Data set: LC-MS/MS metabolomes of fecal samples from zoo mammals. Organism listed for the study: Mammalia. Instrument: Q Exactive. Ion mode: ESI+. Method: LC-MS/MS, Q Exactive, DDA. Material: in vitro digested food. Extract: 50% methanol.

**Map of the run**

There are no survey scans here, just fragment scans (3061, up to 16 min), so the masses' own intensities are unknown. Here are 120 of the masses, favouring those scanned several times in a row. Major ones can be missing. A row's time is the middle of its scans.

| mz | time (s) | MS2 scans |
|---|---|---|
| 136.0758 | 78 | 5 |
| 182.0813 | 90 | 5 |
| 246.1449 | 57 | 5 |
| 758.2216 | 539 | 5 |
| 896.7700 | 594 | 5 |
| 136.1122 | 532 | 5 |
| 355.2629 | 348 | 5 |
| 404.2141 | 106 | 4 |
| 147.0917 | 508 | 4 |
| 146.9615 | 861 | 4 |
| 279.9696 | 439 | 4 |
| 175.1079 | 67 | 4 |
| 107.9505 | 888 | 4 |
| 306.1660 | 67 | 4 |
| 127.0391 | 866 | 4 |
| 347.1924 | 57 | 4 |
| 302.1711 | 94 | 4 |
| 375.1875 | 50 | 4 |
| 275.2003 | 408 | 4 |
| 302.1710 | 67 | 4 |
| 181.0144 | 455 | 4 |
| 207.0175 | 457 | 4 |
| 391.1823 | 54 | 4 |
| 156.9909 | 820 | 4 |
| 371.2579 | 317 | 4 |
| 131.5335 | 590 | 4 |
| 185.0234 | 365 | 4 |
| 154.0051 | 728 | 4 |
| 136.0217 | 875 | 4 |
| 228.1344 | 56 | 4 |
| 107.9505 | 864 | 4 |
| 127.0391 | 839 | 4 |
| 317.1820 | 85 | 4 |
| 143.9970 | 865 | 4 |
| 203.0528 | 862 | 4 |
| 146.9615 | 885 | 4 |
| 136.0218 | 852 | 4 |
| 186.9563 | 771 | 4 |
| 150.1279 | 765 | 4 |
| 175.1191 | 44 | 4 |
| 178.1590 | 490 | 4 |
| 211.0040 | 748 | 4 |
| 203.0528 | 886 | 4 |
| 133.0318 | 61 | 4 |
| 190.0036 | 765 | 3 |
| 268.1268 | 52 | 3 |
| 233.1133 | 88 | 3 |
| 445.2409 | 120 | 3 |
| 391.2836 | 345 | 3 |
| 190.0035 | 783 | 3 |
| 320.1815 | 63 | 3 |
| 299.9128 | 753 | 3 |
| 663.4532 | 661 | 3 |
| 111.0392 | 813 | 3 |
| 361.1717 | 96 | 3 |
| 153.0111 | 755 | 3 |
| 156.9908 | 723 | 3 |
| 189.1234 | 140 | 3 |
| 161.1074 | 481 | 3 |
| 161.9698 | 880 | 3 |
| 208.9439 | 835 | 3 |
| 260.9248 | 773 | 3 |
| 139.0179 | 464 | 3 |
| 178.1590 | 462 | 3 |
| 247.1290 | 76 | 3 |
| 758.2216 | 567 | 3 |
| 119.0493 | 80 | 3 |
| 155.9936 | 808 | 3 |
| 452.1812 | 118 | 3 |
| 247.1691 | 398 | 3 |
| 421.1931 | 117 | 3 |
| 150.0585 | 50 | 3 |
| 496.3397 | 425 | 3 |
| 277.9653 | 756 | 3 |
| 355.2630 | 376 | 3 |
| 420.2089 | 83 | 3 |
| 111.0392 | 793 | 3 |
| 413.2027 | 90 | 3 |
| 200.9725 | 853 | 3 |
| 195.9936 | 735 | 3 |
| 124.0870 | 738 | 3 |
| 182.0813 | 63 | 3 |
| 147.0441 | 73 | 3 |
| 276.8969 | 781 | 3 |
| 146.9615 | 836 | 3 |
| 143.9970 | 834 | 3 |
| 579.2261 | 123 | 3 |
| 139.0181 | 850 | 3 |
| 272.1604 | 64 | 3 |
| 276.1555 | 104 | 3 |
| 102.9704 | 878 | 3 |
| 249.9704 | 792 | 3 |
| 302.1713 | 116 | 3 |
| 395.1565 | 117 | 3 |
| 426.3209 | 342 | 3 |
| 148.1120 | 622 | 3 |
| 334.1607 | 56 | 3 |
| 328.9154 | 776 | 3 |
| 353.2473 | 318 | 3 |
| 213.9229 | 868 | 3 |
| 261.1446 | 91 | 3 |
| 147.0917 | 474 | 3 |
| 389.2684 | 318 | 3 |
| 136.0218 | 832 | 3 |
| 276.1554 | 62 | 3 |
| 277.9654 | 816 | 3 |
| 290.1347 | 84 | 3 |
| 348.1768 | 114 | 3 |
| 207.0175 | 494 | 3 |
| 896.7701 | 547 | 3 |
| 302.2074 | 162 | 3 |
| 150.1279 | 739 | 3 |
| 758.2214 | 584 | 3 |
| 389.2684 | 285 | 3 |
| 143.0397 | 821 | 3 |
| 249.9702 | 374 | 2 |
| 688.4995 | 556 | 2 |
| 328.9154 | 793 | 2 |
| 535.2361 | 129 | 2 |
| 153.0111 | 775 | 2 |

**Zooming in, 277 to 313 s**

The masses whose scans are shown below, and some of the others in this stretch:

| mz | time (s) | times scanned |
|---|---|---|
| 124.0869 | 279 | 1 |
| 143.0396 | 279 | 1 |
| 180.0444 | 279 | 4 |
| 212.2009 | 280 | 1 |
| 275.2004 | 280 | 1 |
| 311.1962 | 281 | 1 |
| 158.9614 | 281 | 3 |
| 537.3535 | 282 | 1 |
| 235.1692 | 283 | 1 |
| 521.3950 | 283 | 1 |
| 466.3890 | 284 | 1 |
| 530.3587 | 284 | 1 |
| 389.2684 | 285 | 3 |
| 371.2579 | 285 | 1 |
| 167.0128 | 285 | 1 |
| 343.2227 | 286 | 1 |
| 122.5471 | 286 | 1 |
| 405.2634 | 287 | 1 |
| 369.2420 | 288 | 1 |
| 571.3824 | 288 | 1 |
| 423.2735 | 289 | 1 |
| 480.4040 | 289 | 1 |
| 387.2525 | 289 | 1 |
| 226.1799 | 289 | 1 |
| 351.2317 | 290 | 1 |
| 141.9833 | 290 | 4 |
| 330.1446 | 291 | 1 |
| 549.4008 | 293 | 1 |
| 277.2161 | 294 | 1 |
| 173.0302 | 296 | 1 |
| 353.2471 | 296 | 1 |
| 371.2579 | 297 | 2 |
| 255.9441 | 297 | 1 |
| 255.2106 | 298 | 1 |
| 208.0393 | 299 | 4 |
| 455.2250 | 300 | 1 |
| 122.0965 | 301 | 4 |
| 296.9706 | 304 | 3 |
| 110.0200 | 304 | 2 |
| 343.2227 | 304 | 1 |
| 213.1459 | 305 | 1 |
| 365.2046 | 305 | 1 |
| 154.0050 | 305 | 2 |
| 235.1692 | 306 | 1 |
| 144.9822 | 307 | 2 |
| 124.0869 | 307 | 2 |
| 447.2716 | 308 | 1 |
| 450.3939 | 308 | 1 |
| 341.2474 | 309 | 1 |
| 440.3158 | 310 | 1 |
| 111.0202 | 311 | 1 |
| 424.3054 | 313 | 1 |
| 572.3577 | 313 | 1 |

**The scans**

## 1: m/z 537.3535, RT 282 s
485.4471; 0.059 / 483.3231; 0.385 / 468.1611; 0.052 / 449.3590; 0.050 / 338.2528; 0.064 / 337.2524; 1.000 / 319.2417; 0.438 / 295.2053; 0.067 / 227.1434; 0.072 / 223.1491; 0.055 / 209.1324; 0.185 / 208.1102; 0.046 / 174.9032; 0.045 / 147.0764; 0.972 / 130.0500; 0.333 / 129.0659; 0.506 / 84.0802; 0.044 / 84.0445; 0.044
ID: [M+H]+ of C29H48N2O7. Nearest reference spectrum Gln-CA, CC(CCC(=O)NC(CCC(N)=O)C(=O)O)C1CCC2C3C(O)CC4CC(O)CCC4(C)C3CC(O)C12C; the fit is partial, so an isomer is as likely.
Annotated peaks:
  84.0445: C4H6NO+
  129.0659: C5H9N2O2+
  130.0500: C5H8NO3+
  147.0764: C5H11N2O3+
  209.1324: C16H17+
  227.1434: C16H19O+
  295.2053: C21H27O+
  483.3231: C29H43N2O4+

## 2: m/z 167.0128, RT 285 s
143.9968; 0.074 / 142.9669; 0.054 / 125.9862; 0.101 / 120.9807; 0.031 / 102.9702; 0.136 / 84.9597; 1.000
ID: Likely inorganic or metal-containing ion. (p = 0.80)

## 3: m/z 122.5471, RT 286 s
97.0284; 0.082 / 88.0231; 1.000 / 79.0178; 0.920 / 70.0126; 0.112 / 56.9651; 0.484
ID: No annotation.

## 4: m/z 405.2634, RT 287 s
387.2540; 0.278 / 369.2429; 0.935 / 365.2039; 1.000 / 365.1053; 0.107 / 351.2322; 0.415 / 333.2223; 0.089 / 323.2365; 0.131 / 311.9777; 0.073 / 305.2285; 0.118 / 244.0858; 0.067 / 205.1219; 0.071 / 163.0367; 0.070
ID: Ion C24H37O5+, likely [M+H]+ of C24H36O5; structure open. (p = 0.74). Class: Steroids and steroid derivatives.
Annotated peaks:
  205.1219: C13H17O2+
  323.2365: C23H31O+
  351.2322: C24H31O2+
  369.2429: C24H33O3+
  387.2540: C24H35O4+
Possible structures for C24H36O5 [M+H]+ (probability):
  3alpha,12alpha-Dihydroxy-6-oxo-5beta-chol-7-en-24-oic Acid, CC(CCC(=O)O)C1CCC2C3=CC(=O)C4CC(O)CCC4(C)C3CC(O)C21C 0.08
  CC(CCC(=O)O)C1CC(=O)C2=C3CCC4CC(O)CCC4(C)C3CC(O)C21C 0.06
  CC(CCC(=O)O)C1CCC2C3C(=CC(=O)C12C)C1(C)CCC(O)CC1CC3O 0.03
  not listed 0.83

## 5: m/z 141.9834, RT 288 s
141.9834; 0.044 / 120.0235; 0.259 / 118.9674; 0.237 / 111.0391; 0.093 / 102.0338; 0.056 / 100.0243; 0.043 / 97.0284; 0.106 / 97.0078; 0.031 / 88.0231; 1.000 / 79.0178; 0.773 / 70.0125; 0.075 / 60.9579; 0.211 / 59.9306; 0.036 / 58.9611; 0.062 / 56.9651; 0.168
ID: By mass alone: 79.0178 C5H3O+.

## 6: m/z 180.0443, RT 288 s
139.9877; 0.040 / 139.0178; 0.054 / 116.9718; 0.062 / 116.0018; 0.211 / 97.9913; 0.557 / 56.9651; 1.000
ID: Likely calcium adduct ion: CaC6H10N3O+. (p = 0.94)

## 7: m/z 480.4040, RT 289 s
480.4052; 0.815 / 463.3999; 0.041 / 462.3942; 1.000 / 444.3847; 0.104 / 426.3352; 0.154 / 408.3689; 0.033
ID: Neutral losses: H2O to 462.3942. Formula candidates: C29H54NO4+, score 0.90. Top candidate: [M+H]+ of C29H53NO4. Assuming C29H54NO4+: assigned product ions: 462.3942 C29H52NO3+, 444.3847 C29H50NO2+.

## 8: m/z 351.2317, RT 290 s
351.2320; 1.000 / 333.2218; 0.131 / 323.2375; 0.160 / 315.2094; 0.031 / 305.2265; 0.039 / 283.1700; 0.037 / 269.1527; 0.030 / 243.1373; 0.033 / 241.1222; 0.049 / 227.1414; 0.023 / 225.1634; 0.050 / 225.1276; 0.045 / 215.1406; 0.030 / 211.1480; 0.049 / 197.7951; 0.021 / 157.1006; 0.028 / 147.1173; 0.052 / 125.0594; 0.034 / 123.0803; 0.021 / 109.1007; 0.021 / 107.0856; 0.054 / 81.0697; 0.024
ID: Composition C24H31O2+; not identified further. (p = 1.00). Class: Steroids and steroid derivatives.
Annotated peaks:
  81.0697: C6H9+
  107.0856: C8H11+
  109.1007: C8H13+
  123.0803: C8H11O+
  125.0594: C7H9O2+
  147.1173: C11H15+
  157.1006: C12H13+
  211.1480: C16H19+
  225.1276: C16H17O+
  225.1634: C17H21+
  241.1222: C16H17O2+
  243.1373: C16H19O2+
  269.1527: C18H21O2+
  283.1700: C19H23O2+
  305.2265: C23H29+
  323.2375: C23H31O+
  333.2218: C24H29O+
  351.2320: C24H31O2+ (precursor)

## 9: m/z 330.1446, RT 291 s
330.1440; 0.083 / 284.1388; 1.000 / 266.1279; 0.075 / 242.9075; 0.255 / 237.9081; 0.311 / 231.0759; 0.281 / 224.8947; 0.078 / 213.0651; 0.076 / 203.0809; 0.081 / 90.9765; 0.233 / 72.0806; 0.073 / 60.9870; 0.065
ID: Ion C17H20N3O4+, likely [M+H]+ of C17H19N3O4; structure open. (p = 0.95).
Annotated peaks:
  72.0806: C4H10N+
  203.0809: C11H11N2O2+
  213.0651: C12H9N2O2+
  231.0759: C12H11N2O3+
  266.1279: C16H16N3O+
  284.1388: C16H18N3O2+
  330.1440: C17H20N3O4+ (precursor)
Possible structures for C17H19N3O4 [M+H]+ (probability):
  Cc1cc(=O)c(C(=O)NC(C(=O)O)C(C)C)nn1-c1ccccc1 (in silico) 0.17
  not listed 0.83

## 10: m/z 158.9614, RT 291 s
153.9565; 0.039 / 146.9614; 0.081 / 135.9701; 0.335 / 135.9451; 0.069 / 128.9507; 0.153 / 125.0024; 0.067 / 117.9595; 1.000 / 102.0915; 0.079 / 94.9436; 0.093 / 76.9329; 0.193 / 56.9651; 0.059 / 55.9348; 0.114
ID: Likely salt cluster ion. (p = 0.80)

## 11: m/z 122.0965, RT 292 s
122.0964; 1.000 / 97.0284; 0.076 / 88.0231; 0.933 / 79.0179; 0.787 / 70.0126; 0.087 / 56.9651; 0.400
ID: Best ion formula, uncertain: C8H12N+. May be an in-source fragment. Some main peaks are unassigned, so the spectrum may be mixed.

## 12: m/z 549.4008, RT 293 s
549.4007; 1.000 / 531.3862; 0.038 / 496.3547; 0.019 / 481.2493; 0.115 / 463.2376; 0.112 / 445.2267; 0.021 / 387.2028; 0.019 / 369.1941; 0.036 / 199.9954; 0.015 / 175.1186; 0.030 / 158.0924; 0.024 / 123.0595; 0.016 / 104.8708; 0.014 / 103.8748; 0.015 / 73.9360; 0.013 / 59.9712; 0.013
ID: Composition C30H53N4O5+; not identified further.

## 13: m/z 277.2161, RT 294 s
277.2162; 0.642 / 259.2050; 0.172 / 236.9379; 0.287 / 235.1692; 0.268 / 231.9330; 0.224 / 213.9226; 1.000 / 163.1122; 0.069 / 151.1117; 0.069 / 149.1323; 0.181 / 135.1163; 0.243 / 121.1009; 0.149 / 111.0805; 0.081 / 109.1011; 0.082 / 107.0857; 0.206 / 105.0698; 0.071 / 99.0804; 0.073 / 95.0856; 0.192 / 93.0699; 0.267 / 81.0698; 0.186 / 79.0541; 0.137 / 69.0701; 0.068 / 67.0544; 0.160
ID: Composition C18H29O2+; not identified further. (p = 1.00).
Annotated peaks:
  67.0544: C5H7+
  69.0701: C5H9+
  79.0541: C6H7+
  81.0698: C6H9+
  93.0699: C7H9+
  95.0856: C7H11+
  99.0804: C6H11O+
  105.0698: C8H9+
  107.0857: C8H11+
  109.1011: C8H13+
  111.0805: C7H11O+
  121.1009: C9H13+
  135.1163: C10H15+
  149.1323: C11H17+
  151.1117: C10H15O+
  163.1122: C11H15O+
  235.1692: C15H23O2+
  259.2050: C18H27O+
  277.2162: C18H29O2+ (precursor)

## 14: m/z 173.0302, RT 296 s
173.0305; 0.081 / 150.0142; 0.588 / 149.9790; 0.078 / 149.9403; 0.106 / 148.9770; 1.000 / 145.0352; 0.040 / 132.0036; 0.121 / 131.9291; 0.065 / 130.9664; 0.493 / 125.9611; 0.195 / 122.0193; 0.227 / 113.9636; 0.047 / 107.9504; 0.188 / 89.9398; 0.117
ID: Likely inorganic or metal-containing ion. (p = 0.80)

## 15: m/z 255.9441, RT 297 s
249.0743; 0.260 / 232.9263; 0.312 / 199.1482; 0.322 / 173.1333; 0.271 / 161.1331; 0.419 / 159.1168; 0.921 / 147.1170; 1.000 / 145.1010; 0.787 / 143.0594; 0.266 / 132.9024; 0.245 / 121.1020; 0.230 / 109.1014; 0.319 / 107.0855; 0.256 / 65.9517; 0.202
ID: No confident match or formula.

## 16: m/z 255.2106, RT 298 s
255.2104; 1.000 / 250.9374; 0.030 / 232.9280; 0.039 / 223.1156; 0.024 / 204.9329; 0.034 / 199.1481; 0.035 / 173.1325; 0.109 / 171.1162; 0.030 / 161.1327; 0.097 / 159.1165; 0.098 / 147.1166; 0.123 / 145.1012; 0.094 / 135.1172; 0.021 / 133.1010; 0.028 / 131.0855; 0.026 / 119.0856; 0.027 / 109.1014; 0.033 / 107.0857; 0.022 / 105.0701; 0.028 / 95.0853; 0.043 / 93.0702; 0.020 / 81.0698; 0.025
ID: Composition C19H27+; not identified further. (p = 1.00). Class: Steroids and steroid derivatives.
Annotated peaks:
  81.0698: C6H9+
  93.0702: C7H9+
  95.0853: C7H11+
  105.0701: C8H9+
  107.0857: C8H11+
  109.1014: C8H13+
  119.0856: C9H11+
  131.0855: C10H11+
  133.1010: C10H13+
  135.1172: C10H15+
  145.1012: C11H13+
  147.1166: C11H15+
  159.1165: C12H15+
  161.1327: C12H17+
  171.1162: C13H15+
  173.1325: C13H17+
  199.1481: C15H19+
  255.2104: C19H27+ (precursor)

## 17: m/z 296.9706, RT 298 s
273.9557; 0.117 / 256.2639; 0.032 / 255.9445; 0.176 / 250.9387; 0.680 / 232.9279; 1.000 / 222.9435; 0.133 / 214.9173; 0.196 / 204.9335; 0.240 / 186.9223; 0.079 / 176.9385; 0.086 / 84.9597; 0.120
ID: Likely inorganic or metal-containing ion. (p = 0.80)

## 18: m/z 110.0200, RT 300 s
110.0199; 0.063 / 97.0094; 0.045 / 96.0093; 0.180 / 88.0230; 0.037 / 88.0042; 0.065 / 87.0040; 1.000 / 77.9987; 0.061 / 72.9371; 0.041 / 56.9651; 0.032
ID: Likely inorganic or metal-containing ion. A better scan would help confirm this. (p = 0.90)

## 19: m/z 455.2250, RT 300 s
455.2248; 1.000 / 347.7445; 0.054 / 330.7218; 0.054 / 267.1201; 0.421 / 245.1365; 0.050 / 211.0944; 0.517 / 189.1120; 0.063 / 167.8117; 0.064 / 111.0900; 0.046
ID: Ion C21H36NaO9+, likely [M+Na]+ of C21H36O9; structure open. (p = 0.96). Class: Glycerolipids.
Annotated peaks:
  189.1120: C9H17O4+
  211.0944: C9H16NaO4+
  245.1365: C10H22NaO5+
  267.1201: C12H20NaO5+
  455.2248: C21H36NaO9+ (precursor)

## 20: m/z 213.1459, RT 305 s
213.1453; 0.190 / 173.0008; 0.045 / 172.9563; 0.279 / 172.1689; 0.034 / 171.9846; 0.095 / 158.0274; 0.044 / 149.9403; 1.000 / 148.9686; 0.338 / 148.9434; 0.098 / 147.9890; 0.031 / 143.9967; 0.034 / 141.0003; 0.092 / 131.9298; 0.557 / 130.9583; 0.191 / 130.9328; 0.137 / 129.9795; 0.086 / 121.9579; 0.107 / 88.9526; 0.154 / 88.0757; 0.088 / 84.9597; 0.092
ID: Likely inorganic or metal-containing ion. A better scan would help confirm this. (p = 0.74)

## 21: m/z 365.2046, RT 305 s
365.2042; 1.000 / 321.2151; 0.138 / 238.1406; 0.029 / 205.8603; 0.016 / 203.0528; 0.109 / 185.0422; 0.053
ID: Best ion formula, uncertain: C17H30N2NaO5+. (p = 0.63).
Annotated peaks:
  185.0422: C6H10NaO5+
  238.1406: C11H21NNaO3+
  321.2151: C16H30N2NaO3+
  365.2042: C17H30N2NaO5+ (precursor)

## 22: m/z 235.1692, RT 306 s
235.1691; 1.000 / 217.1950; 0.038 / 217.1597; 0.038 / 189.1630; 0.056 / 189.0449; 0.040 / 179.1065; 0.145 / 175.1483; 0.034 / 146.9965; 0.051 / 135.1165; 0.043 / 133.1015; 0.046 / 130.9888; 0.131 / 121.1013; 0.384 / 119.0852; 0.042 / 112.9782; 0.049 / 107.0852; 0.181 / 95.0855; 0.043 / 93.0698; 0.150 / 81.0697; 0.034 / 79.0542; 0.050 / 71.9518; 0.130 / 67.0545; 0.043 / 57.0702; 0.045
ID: Ion C15H23O2+, likely [M+H]+ of C15H22O2; structure open. (p = 0.71).
Annotated peaks:
  57.0702: C4H9+
  67.0545: C5H7+
  79.0542: C6H7+
  81.0697: C6H9+
  93.0698: C7H9+
  95.0855: C7H11+
  107.0852: C8H11+
  119.0852: C9H11+
  121.1013: C9H13+
  133.1015: C10H13+
  135.1165: C10H15+
  175.1483: C13H19+
  179.1065: C11H15O2+
  189.1630: C14H21+
  235.1691: C15H23O2+ (precursor)

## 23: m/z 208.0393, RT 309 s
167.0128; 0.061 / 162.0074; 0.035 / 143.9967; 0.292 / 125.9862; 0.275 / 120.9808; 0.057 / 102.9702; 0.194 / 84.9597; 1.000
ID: Likely calcium adduct ion: CaC7H10N3O2+. (p = 0.80)

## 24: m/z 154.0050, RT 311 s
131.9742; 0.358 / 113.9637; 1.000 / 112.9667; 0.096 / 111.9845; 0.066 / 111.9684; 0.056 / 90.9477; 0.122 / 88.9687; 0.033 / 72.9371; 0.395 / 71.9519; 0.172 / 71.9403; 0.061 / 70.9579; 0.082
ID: Likely inorganic or metal-containing ion. (p = 0.80)

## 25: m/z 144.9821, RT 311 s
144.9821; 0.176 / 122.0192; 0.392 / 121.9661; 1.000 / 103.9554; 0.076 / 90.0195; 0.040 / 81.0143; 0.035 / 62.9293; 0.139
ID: Likely inorganic or metal-containing ion. (p = 0.80)

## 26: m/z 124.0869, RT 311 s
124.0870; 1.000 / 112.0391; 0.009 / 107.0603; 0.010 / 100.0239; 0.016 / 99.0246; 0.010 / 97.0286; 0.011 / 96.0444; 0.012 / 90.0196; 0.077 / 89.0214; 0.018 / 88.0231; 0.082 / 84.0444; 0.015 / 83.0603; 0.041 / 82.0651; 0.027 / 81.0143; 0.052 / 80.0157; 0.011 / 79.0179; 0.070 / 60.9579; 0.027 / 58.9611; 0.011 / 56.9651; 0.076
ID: Neutral losses: NH3 to 107.0603. By mass alone: 107.0603 C6H7N2+, 83.0603 C4H7N2+, 82.0651 C5H8N+.

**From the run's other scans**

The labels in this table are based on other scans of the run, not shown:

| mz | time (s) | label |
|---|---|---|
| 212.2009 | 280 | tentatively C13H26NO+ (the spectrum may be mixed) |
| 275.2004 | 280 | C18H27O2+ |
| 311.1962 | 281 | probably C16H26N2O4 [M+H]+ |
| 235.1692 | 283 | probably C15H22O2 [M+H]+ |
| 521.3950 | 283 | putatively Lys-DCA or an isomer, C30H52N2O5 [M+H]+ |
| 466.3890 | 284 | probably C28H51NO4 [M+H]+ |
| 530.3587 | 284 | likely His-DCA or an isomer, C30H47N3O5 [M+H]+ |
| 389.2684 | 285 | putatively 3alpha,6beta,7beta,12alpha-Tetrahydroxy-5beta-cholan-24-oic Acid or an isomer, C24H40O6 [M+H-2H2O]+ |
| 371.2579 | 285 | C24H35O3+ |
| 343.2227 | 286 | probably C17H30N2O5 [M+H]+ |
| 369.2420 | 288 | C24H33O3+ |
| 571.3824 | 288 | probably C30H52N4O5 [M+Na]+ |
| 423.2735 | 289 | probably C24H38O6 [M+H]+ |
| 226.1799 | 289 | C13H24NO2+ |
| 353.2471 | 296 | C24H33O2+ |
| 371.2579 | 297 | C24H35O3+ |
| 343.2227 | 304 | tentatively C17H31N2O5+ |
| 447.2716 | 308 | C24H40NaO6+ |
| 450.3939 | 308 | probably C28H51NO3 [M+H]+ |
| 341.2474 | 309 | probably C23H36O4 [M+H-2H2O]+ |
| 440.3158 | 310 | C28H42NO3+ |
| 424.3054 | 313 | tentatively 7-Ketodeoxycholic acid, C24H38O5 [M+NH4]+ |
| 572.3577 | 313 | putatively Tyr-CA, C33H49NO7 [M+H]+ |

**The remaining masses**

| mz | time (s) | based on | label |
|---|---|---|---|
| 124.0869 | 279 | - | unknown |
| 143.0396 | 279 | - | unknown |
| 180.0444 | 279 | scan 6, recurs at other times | probably a calcium adduct ion (perhaps background, or a peak's tail) |
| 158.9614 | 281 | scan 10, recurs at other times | probably a salt cluster ion (perhaps background, or a peak's tail) |
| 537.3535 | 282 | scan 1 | tentatively Gln-CA or an isomer, C29H48N2O7 [M+H]+ |
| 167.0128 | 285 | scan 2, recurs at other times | probably an inorganic or metal-containing ion (perhaps background, or a peak's tail) |
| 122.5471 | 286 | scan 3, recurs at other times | unknown (perhaps background, or a peak's tail) |
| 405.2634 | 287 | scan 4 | probably C24H36O5 [M+H]+ |
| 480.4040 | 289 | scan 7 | unknown |
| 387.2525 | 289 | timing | probably [M+H-2H2O]+ of the molecule that gives 423.2735 (C24H38O6) |
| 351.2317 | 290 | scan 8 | C24H31O2+ |
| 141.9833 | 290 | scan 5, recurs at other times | unknown (perhaps background, or a peak's tail) |
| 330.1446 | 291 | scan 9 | probably C17H19N3O4 [M+H]+ |
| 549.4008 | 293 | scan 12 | probably C30H53N4O5+ |
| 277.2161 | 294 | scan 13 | C18H29O2+ |
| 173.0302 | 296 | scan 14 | probably an inorganic or metal-containing ion |
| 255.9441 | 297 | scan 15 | unknown |
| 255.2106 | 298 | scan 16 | C19H27+ |
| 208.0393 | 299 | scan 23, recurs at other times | probably a calcium adduct ion (perhaps background, or a peak's tail) |
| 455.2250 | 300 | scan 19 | probably C21H36O9 [M+Na]+ |
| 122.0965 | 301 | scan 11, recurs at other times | tentatively C8H12N+ (the spectrum may be mixed) (perhaps background, or a peak's tail) |
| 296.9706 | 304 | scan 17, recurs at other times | probably an inorganic or metal-containing ion (perhaps background, or a peak's tail) |
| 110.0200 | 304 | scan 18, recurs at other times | probably an inorganic or metal-containing ion (perhaps background, or a peak's tail) |
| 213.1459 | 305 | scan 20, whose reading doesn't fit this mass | unknown |
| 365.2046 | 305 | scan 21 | tentatively C17H30N2NaO5+ |
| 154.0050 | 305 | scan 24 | probably an inorganic or metal-containing ion |
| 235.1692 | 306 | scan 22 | probably C15H22O2 [M+H]+ |
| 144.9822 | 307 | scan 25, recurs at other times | probably an inorganic or metal-containing ion (perhaps background, or a peak's tail) |
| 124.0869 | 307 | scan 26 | unknown |
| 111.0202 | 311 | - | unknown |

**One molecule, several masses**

- At 289 s, 2 masses probably come from one molecule, C24H38O6: 423.2735 [M+H]+ and 387.2525 [M+H-2H2O]+.